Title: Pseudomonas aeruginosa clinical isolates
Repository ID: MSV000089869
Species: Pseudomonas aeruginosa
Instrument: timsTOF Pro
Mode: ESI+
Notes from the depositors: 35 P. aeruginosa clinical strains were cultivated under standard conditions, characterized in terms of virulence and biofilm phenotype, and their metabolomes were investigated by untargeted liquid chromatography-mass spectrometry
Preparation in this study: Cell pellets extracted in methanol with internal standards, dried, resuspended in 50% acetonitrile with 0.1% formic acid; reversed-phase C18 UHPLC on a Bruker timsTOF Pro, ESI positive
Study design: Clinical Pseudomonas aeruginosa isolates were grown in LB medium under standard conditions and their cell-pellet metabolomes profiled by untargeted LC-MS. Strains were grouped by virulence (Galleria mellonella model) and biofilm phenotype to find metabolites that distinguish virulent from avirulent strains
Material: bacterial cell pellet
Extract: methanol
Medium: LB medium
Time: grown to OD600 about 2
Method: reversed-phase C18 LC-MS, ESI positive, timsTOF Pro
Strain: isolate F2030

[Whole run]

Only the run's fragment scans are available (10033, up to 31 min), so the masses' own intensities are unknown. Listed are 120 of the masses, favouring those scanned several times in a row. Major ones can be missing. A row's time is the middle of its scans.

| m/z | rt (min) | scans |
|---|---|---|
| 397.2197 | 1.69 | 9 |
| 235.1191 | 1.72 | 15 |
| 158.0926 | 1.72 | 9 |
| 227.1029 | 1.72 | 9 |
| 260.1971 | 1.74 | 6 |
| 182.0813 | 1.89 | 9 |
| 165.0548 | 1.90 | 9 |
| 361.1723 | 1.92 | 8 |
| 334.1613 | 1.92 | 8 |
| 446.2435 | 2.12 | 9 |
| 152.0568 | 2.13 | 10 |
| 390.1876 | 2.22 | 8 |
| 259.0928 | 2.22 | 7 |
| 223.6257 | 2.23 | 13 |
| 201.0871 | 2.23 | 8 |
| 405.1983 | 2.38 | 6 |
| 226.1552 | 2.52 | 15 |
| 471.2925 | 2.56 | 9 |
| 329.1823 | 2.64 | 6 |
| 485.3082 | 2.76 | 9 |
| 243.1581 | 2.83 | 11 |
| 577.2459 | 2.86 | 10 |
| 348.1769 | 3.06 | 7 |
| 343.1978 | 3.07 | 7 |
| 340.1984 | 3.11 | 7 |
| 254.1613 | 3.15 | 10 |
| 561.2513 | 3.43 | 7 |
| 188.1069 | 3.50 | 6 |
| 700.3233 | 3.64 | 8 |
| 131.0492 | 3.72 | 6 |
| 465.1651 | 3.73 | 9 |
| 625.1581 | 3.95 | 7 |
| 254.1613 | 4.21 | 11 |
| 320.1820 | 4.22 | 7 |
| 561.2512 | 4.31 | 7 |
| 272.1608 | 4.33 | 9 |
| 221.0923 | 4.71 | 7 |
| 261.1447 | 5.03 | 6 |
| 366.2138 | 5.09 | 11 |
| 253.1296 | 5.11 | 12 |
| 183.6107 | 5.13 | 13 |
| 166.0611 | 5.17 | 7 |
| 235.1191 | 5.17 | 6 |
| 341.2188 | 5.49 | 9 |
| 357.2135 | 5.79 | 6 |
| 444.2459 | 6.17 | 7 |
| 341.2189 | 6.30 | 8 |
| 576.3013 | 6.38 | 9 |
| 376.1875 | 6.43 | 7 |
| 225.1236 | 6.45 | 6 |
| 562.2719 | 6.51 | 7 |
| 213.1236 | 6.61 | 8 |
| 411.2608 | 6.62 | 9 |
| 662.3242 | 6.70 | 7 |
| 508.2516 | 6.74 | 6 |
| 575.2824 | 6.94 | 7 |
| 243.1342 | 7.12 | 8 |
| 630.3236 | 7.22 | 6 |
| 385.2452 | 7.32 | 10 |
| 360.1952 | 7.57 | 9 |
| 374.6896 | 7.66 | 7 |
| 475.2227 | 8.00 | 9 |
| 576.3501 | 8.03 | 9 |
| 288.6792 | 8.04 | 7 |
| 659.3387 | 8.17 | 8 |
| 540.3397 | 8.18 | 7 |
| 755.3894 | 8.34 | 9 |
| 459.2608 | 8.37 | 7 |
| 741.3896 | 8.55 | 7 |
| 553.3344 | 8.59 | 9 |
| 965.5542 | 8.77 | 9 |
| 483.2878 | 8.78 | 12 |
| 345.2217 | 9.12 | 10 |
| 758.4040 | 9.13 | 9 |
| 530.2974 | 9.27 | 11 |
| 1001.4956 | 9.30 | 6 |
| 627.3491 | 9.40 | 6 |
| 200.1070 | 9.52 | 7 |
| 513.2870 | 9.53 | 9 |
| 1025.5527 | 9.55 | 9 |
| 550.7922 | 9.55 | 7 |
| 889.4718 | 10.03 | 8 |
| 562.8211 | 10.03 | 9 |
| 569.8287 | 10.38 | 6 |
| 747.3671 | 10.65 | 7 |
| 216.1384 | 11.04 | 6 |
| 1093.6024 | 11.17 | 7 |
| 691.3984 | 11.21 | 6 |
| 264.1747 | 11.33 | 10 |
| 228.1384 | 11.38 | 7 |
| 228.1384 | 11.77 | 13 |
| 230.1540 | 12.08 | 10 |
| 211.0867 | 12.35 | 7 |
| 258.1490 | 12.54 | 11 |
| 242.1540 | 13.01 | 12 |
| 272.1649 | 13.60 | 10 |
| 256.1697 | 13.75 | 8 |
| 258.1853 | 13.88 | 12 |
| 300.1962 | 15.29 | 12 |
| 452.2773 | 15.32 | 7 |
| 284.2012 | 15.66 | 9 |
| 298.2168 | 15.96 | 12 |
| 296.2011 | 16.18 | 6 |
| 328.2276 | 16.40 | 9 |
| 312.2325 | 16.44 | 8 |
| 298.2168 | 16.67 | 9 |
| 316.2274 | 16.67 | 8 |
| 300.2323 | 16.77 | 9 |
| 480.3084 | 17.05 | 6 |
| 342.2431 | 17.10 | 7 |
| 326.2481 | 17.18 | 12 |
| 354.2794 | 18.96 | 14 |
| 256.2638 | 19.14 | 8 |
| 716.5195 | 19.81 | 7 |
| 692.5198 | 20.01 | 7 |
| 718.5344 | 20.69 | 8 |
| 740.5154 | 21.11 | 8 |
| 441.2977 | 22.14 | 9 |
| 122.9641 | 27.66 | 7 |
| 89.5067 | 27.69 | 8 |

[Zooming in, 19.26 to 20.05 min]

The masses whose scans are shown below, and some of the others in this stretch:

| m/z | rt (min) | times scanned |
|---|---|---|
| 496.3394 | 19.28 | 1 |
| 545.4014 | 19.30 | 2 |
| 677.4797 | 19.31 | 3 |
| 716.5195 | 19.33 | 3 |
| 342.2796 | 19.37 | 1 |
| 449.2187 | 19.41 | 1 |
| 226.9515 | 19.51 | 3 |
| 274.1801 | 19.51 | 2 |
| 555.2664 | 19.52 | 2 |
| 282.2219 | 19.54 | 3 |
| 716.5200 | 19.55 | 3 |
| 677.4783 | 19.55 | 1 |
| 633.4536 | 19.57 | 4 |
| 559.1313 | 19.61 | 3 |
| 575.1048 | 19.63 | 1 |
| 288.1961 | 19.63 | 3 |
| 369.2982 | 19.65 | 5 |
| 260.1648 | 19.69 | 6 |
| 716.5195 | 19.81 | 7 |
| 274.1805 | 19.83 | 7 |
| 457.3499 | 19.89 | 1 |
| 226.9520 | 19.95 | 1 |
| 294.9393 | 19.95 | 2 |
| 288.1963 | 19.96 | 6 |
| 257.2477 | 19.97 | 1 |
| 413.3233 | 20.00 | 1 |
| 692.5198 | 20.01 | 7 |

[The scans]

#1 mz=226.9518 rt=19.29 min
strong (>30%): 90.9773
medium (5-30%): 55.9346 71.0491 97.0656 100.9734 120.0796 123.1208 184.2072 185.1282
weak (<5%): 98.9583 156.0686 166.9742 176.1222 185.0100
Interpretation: Likely salt cluster ion. A better scan would help confirm this. Estimated probability 0.95.

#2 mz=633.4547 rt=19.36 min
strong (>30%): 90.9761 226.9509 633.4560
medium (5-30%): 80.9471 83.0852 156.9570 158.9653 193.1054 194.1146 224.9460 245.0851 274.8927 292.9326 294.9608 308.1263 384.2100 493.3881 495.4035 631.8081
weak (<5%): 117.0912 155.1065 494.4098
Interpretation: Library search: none. No confident formula. Low-mass fragments fit 155.1065 C9H15O2+, 117.0912 C6H13O2+, 83.0852 C6H11+.

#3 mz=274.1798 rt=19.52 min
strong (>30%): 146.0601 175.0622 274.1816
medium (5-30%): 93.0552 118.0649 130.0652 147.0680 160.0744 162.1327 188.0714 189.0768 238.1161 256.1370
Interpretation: C17H24NO2+; most likely C17H23NO2 as [M+H]+. No structure assigned. Estimated probability 0.93. Class: Quinolines and derivatives.
Annotated peaks: 118.0649: C8H8N+ (loss of C9H16O2); 130.0652: C9H8N+ (loss of C8H16O2); 146.0601: C9H8NO+ (loss of C8H16O); 147.0680: C9H9NO+•; 175.0622: C10H9NO2+•; 188.0714: C11H10NO2+ (loss of C6H14); 274.1816: C17H24NO2+ precursor
Ranked candidates for C17H23NO2 [M+H]+: 3-hydroxy-2-octyl-1H-quinolin-4-one, CCCCCCCCc1nc2ccccc2c(O)c1O (in silico): 0.10; CCCCCCCc1[nH]c2ccccc2c(=O)c1OC (in silico): 0.03; something else: 0.87

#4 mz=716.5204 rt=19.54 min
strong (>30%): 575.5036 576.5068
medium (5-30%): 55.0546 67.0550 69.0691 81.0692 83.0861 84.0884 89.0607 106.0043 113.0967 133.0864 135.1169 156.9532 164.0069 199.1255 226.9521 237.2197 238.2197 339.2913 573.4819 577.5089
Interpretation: Lipid: PE 34:2 (C39H74NO8P, [M+H]+). Only the total of carbons and double bonds is known.
Annotated peaks: 55.0546: C4H7+; 67.0550: C5H7+; 69.0691: C5H9+; 81.0692: C6H9+; 83.0861: C6H11+; 113.0967: C7H13O+; 135.1169: C10H15+; 156.9532: CH2O7P+; 575.5036: C37H67O4+ (loss of C2H8NO4P)

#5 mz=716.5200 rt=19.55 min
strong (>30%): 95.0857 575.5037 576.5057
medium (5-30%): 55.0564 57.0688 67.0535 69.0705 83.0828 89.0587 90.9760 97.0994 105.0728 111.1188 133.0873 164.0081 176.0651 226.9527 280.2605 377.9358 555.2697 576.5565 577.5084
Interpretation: [M+H]+ of PE 34:2, C39H74NO8P (rule-based lipid annotation).
Annotated peaks: 67.0535: C5H7+; 69.0705: C5H9+; 95.0857: C7H11+; 575.5037: C37H67O4+ (loss of C2H8NO4P)

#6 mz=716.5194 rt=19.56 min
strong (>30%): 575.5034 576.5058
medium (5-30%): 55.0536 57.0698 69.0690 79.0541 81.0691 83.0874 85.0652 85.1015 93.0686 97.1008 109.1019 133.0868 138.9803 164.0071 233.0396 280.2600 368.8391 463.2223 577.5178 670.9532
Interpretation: [M+H]+ of PE 34:2, C39H74NO8P (rule-based lipid annotation).
Annotated peaks: 55.0536: C4H7+; 57.0698: C4H9+; 69.0690: C5H9+; 79.0541: C6H7+; 81.0691: C6H9+; 85.0652: C5H9O+; 85.1015: C6H13+; 97.1008: C7H13+; 109.1019: C8H13+; 575.5034: C37H67O4+ (loss of C2H8NO4P); 577.5178: C37H69O4+ (loss of C2H6NO4P)

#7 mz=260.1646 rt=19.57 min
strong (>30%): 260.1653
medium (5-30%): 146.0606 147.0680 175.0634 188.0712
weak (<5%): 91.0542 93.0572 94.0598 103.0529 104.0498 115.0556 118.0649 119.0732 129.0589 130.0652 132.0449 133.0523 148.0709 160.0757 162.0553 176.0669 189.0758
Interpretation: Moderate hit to 2-heptyl-3-hydroxy-4(1H)-Quinolone, C(C)CCCCCc1[nH]c2ccccc2c(=O)c1O; C16H21NO2 as [M+H]+. The formula is firmer than the structure. (Organoheterocyclic compounds > Quinolines and derivatives).
Annotated peaks: 91.0542: C7H7+ (loss of C9H15NO2); 104.0498: C7H6N+ (loss of C9H16O2); 118.0649: C8H8N+ (loss of C8H14O2); 130.0652: C9H8N+ (loss of C7H14O2); 132.0449: C8H6NO+ (loss of C8H16O); 146.0606: C9H8NO+ (loss of C7H14O); 147.0680: C9H9NO+•; 160.0757: C10H10NO+ (loss of C6H12O); 162.0553: C9H8NO2+ (loss of C7H14); 175.0634: C10H9NO2+•; 188.0712: C11H10NO2+ (loss of C5H12); 260.1653: C16H22NO2+ precursor

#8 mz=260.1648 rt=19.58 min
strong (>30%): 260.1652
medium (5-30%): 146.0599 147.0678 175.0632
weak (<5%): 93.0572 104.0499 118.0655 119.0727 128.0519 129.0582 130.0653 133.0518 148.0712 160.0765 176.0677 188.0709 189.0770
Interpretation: C16H21NO2, seen as [M+H]+. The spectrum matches 2-heptyl-3-hydroxy-4(1H)-Quinolone, C(CCC)CCCc1[nH]c2ccccc2c(=O)c1O (MSI level 2). Compound class: Organoheterocyclic compounds / Quinolines and derivatives.
Annotated peaks: 104.0499: C7H6N+ (loss of C9H16O2); 118.0655: C8H8N+ (loss of C8H14O2); 130.0653: C9H8N+ (loss of C7H14O2); 146.0599: C9H8NO+ (loss of C7H14O); 147.0678: C9H9NO+•; 175.0632: C10H9NO2+•; 188.0709: C11H10NO2+ (piece *CCc1[nH]c2ccccc2c(=O)c1O); 260.1652: C16H22NO2+ precursor

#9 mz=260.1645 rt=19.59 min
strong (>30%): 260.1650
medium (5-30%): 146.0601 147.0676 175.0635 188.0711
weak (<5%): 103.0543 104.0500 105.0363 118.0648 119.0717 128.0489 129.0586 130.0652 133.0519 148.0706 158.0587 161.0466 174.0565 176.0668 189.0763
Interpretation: Level 2: 2-heptyl-3-hydroxy-4(1H)-Quinolone | C16H21NO2 | [M+H]+ | CCCCCCCc1[nH]c2ccccc2c(=O)c1O. (Organoheterocyclic compounds > Quinolines and derivatives).
Annotated peaks: 104.0500: C7H6N+ (loss of C9H16O2); 118.0648: C8H8N+ (loss of C8H14O2); 130.0652: C9H8N+ (loss of C7H14O2); 146.0601: C9H8NO+ (loss of C7H14O); 147.0676: C9H9NO+•; 175.0635: C10H9NO2+•; 188.0711: C11H10NO2+ (piece *CCc1[nH]c2ccccc2c(=O)c1O); 260.1650: C16H22NO2+ precursor

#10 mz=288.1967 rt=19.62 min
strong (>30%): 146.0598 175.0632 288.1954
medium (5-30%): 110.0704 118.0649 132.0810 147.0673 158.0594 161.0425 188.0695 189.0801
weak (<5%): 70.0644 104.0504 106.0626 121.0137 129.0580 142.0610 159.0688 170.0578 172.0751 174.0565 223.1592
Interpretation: Composition C18H26NO2+; not identified further. Estimated probability 1.00. Class: Quinolines and derivatives.
Annotated peaks: 70.0644: C4H8N+; 104.0504: C7H6N+ (loss of C11H20O2); 118.0649: C8H8N+ (loss of C10H18O2); 132.0810: C9H10N+ (loss of C9H16O2); 146.0598: C9H8NO+ (loss of C9H18O); 147.0673: C9H9NO+•; 158.0594: C10H8NO+ (loss of C8H18O); 172.0751: C11H10NO+ (loss of C7H16O); 175.0632: C10H9NO2+•; 288.1954: C18H26NO2+ precursor

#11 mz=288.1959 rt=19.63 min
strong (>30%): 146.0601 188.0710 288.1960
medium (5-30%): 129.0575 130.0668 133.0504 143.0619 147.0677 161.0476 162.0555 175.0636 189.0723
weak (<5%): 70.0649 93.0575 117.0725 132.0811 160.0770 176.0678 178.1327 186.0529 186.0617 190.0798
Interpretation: Composition C18H26NO2+; not identified further. Estimated probability 1.00. Class: Quinolines and derivatives.
Annotated peaks: 70.0649: C4H8N+; 129.0575: C9H7N+•; 132.0811: C9H10N+ (loss of C9H16O2); 146.0601: C9H8NO+ (loss of C9H18O); 147.0677: C9H9NO+•; 161.0476: C9H7NO2+•; 162.0555: C9H8NO2+ (loss of C9H18); 175.0636: C10H9NO2+•; 188.0710: C11H10NO2+ (loss of C7H16); 288.1960: C18H26NO2+ precursor

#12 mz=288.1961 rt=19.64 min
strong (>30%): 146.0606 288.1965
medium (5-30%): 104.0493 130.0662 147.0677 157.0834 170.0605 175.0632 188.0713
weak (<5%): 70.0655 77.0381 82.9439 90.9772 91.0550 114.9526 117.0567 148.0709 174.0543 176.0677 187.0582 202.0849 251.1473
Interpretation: Composition C18H26NO2+; not identified further. Estimated probability 1.00. Class: Quinolines and derivatives.
Annotated peaks: 70.0655: C4H8N+; 77.0381: C6H5+; 91.0550: C7H7+ (loss of C11H19NO2); 104.0493: C7H6N+ (loss of C11H20O2); 130.0662: C9H8N+ (loss of C9H18O2); 146.0606: C9H8NO+ (loss of C9H18O); 147.0677: C9H9NO+•; 174.0543: C10H8NO2+ (loss of C8H18); 175.0632: C10H9NO2+•; 188.0713: C11H10NO2+ (loss of C7H16); 288.1965: C18H26NO2+ precursor

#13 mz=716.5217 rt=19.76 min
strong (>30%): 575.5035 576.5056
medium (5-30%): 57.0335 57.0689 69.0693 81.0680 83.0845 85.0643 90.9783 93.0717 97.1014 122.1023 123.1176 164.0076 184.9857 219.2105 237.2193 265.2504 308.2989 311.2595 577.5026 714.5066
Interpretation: Lipid: PE 34:2 (C39H74NO8P, [M+H]+).
Annotated peaks: 57.0335: C3H5O+; 57.0689: C4H9+; 69.0693: C5H9+; 85.0643: C5H9O+; 97.1014: C7H13+; 123.1176: C9H15+; 219.2105: C16H27+; 311.2595: C19H35O3+; 575.5035: C37H67O4+ (loss of C2H8NO4P)

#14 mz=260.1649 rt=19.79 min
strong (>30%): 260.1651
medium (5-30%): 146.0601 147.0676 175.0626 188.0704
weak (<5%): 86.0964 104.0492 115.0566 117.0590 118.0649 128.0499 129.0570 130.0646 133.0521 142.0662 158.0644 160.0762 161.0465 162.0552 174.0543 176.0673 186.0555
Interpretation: [M+H]+ of 2-heptyl-3-hydroxy-4(1H)-Quinolone (C16H21NO2); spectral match. CCCCCCCc1[nH]c2ccccc2c(=O)c1O No standard was run, so an isomer is possible. Compound class: Organoheterocyclic compounds / Quinolines and derivatives.
Annotated peaks: 104.0492: C7H6N+ (loss of C9H16O2); 118.0649: C8H8N+ (loss of C8H14O2); 130.0646: C9H8N+ (loss of C7H14O2); 146.0601: C9H8NO+ (loss of C7H14O); 147.0676: C9H9NO+•; 162.0552: C9H8NO2+ (piece *c1[nH]c2ccccc2c(=O)c1O); 174.0543: C10H8NO2+ (piece *Cc1[nH]c2ccccc2c(=O)c1O); 175.0626: C10H9NO2+•; 188.0704: C11H10NO2+ (piece *CCc1[nH]c2ccccc2c(=O)c1O); 260.1651: C16H22NO2+ precursor

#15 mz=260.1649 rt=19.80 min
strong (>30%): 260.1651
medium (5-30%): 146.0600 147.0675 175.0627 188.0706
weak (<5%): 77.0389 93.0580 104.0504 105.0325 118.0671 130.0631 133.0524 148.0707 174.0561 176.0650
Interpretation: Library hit: 2-heptyl-3-hydroxy-4(1H)-Quinolone; C16H21NO2; [M+H]+; CCCCCCCc1[nH]c2ccccc2c(=O)c1O. Compound class: Organoheterocyclic compounds / Quinolines and derivatives.
Annotated peaks: 104.0504: C7H6N+ (loss of C9H16O2); 146.0600: C9H8NO+ (loss of C7H14O); 147.0675: C9H9NO+•; 175.0627: C10H9NO2+•; 188.0706: C11H10NO2+ (piece *CCc1[nH]c2ccccc2c(=O)c1O); 260.1651: C16H22NO2+ precursor

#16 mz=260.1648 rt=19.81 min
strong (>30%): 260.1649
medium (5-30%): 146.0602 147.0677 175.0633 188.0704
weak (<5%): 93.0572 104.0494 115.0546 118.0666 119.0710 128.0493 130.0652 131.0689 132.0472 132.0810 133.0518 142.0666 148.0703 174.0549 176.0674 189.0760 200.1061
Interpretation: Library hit: 2-heptyl-3-hydroxy-4(1H)-Quinolone; C16H21NO2; [M+H]+; CCCCCCCc1[nH]c2ccccc2c(=O)c1O. Belongs to Organoheterocyclic compounds > Quinolines and derivatives.
Annotated peaks: 104.0494: C7H6N+ (loss of C9H16O2); 130.0652: C9H8N+ (loss of C7H14O2); 146.0602: C9H8NO+ (loss of C7H14O); 147.0677: C9H9NO+•; 174.0549: C10H8NO2+ (piece *Cc1[nH]c2ccccc2c(=O)c1O); 175.0633: C10H9NO2+•; 188.0704: C11H10NO2+ (piece *CCc1[nH]c2ccccc2c(=O)c1O); 260.1649: C16H22NO2+ precursor

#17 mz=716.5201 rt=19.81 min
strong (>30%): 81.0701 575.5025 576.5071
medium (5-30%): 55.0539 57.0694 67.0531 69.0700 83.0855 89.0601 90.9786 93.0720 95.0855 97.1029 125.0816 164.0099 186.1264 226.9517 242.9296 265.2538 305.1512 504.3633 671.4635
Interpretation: PE 34:2, C39H74NO8P, [M+H]+; phosphatidylethanolamine by its class-specific fragments.
Annotated peaks: 55.0539: C4H7+; 57.0694: C4H9+; 69.0700: C5H9+; 81.0701: C6H9+; 83.0855: C6H11+; 95.0855: C7H11+; 164.0099: C4H7NO4P+; 265.2538: C18H33O+; 305.1512: C14H26O5P+; 575.5025: C37H67O4+ (loss of C2H8NO4P); 671.4635: C37H68O8P+ (loss of C2H7N)

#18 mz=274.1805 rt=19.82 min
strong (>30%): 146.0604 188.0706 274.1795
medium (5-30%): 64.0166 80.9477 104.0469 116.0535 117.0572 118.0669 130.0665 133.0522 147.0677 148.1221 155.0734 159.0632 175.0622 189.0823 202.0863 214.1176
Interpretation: C17H24NO2+; most likely C17H23NO2 as [M+H]+. No structure assigned. Estimated probability 0.96.
Annotated peaks: 117.0572: C8H7N+•; 133.0522: C8H7NO+•; 146.0604: C9H8NO+ (loss of C8H16O); 147.0677: C9H9NO+•; 155.0734: C11H9N+•; 175.0622: C10H9NO2+•; 188.0706: C11H10NO2+ (loss of C6H14); 202.0863: C12H12NO2+ (loss of C5H12); 274.1795: C17H24NO2+ precursor
Ranked candidates for C17H23NO2 [M+H]+: 3-hydroxy-2-octyl-1H-quinolin-4-one, CCCCCCCCc1nc2ccccc2c(O)c1O (in silico): 0.09; 2-n-octyl-4-hydroxyquinoline N-oxide, CCCCCCCCc1cc(O)c2ccccc2[n+]1[O-]: 0.05; 2-heptyl-1-methoxy-4(1H)-quinolinone, CCCCCCCc1cc(=O)c2ccccc2n1OC: 0.05; something else: 0.81

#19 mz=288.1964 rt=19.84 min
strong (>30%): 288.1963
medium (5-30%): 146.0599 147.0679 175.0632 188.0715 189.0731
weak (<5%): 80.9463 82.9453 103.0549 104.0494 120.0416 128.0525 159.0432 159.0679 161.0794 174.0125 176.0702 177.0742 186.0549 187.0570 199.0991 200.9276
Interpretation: Composition C18H26NO2+; not identified further. Estimated probability 1.00. Class: Quinolines and derivatives.
Annotated peaks: 103.0549: C8H7+ (loss of C10H19NO2); 104.0494: C7H6N+ (loss of C11H20O2); 146.0599: C9H8NO+ (loss of C9H18O); 147.0679: C9H9NO+•; 159.0432: C10H7O2+ (loss of C8H19N); 159.0679: C10H9NO+•; 175.0632: C10H9NO2+•; 176.0702: C10H10NO2+ (loss of C8H16); 188.0715: C11H10NO2+ (loss of C7H16); 199.0991: C13H13NO+•; 288.1963: C18H26NO2+ precursor

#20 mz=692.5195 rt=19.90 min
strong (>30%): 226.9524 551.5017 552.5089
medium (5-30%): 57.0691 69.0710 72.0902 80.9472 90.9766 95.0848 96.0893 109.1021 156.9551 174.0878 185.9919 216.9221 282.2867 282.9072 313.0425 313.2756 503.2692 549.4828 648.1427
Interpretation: Fragments are those of a phosphatidylethanolamine. Mass fits PE 32:0, C37H74NO8P, as [M+H]+.
Annotated peaks: 57.0691: C4H9+; 95.0848: C7H11+; 109.1021: C8H13+; 313.2756: C22H35N+•; 551.5017: C35H67O4+ (loss of C2H8NO4P)

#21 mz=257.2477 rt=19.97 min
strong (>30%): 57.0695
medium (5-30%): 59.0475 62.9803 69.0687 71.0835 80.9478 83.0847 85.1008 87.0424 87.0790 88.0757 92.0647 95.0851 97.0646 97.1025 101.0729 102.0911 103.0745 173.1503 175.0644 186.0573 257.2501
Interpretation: Composition C16H33O2+; not identified further. Estimated probability 1.00.
Annotated peaks: 57.0695: C4H9+; 83.0847: C6H11+ (loss of C10H22O2); 85.1008: C6H13+ (loss of C10H20O2); 95.0851: C7H11+; 97.0646: C6H9O+; 103.0745: C5H11O2+ (loss of C11H22); 257.2501: C16H33O2+ precursor

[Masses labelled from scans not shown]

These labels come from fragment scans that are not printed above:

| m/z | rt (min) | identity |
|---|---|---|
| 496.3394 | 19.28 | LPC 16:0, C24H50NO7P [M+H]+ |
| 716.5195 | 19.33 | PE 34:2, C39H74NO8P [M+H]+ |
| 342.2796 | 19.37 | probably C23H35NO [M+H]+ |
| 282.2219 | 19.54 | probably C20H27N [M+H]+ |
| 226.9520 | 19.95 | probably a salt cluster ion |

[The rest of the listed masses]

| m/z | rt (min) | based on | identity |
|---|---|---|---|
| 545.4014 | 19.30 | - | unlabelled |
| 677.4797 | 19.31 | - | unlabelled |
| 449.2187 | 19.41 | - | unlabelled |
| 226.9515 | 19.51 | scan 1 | probably a salt cluster ion |
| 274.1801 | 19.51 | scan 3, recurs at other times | probably C17H23NO2 [M+H]+ (perhaps background, or a peak's tail) |
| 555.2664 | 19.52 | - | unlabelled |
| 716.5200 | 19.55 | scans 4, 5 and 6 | PE 34:2, C39H74NO8P [M+H]+ |
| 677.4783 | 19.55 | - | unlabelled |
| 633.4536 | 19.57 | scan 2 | unlabelled |
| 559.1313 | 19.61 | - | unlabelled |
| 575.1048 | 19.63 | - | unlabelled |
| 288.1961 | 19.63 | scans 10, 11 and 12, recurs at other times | C18H26NO2+ (perhaps background, or a peak's tail) |
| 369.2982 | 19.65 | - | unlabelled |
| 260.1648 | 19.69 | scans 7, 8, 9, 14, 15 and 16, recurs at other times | putatively 2-heptyl-3-hydroxy-4(1H)-Quinolone, C16H21NO2 [M+H]+ (perhaps background, or a peak's tail) |
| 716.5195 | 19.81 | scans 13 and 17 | PE 34:2, C39H74NO8P [M+H]+ |
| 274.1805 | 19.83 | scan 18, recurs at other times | probably C17H23NO2 [M+H]+ (perhaps background, or a peak's tail) |
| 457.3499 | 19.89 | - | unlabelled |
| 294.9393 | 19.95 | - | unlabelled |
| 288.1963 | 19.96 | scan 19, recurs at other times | C18H26NO2+ (perhaps background, or a peak's tail) |
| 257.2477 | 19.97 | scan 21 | C16H33O2+ |
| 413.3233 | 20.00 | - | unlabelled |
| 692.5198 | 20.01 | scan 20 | PE 32:0, C37H74NO8P [M+H]+ |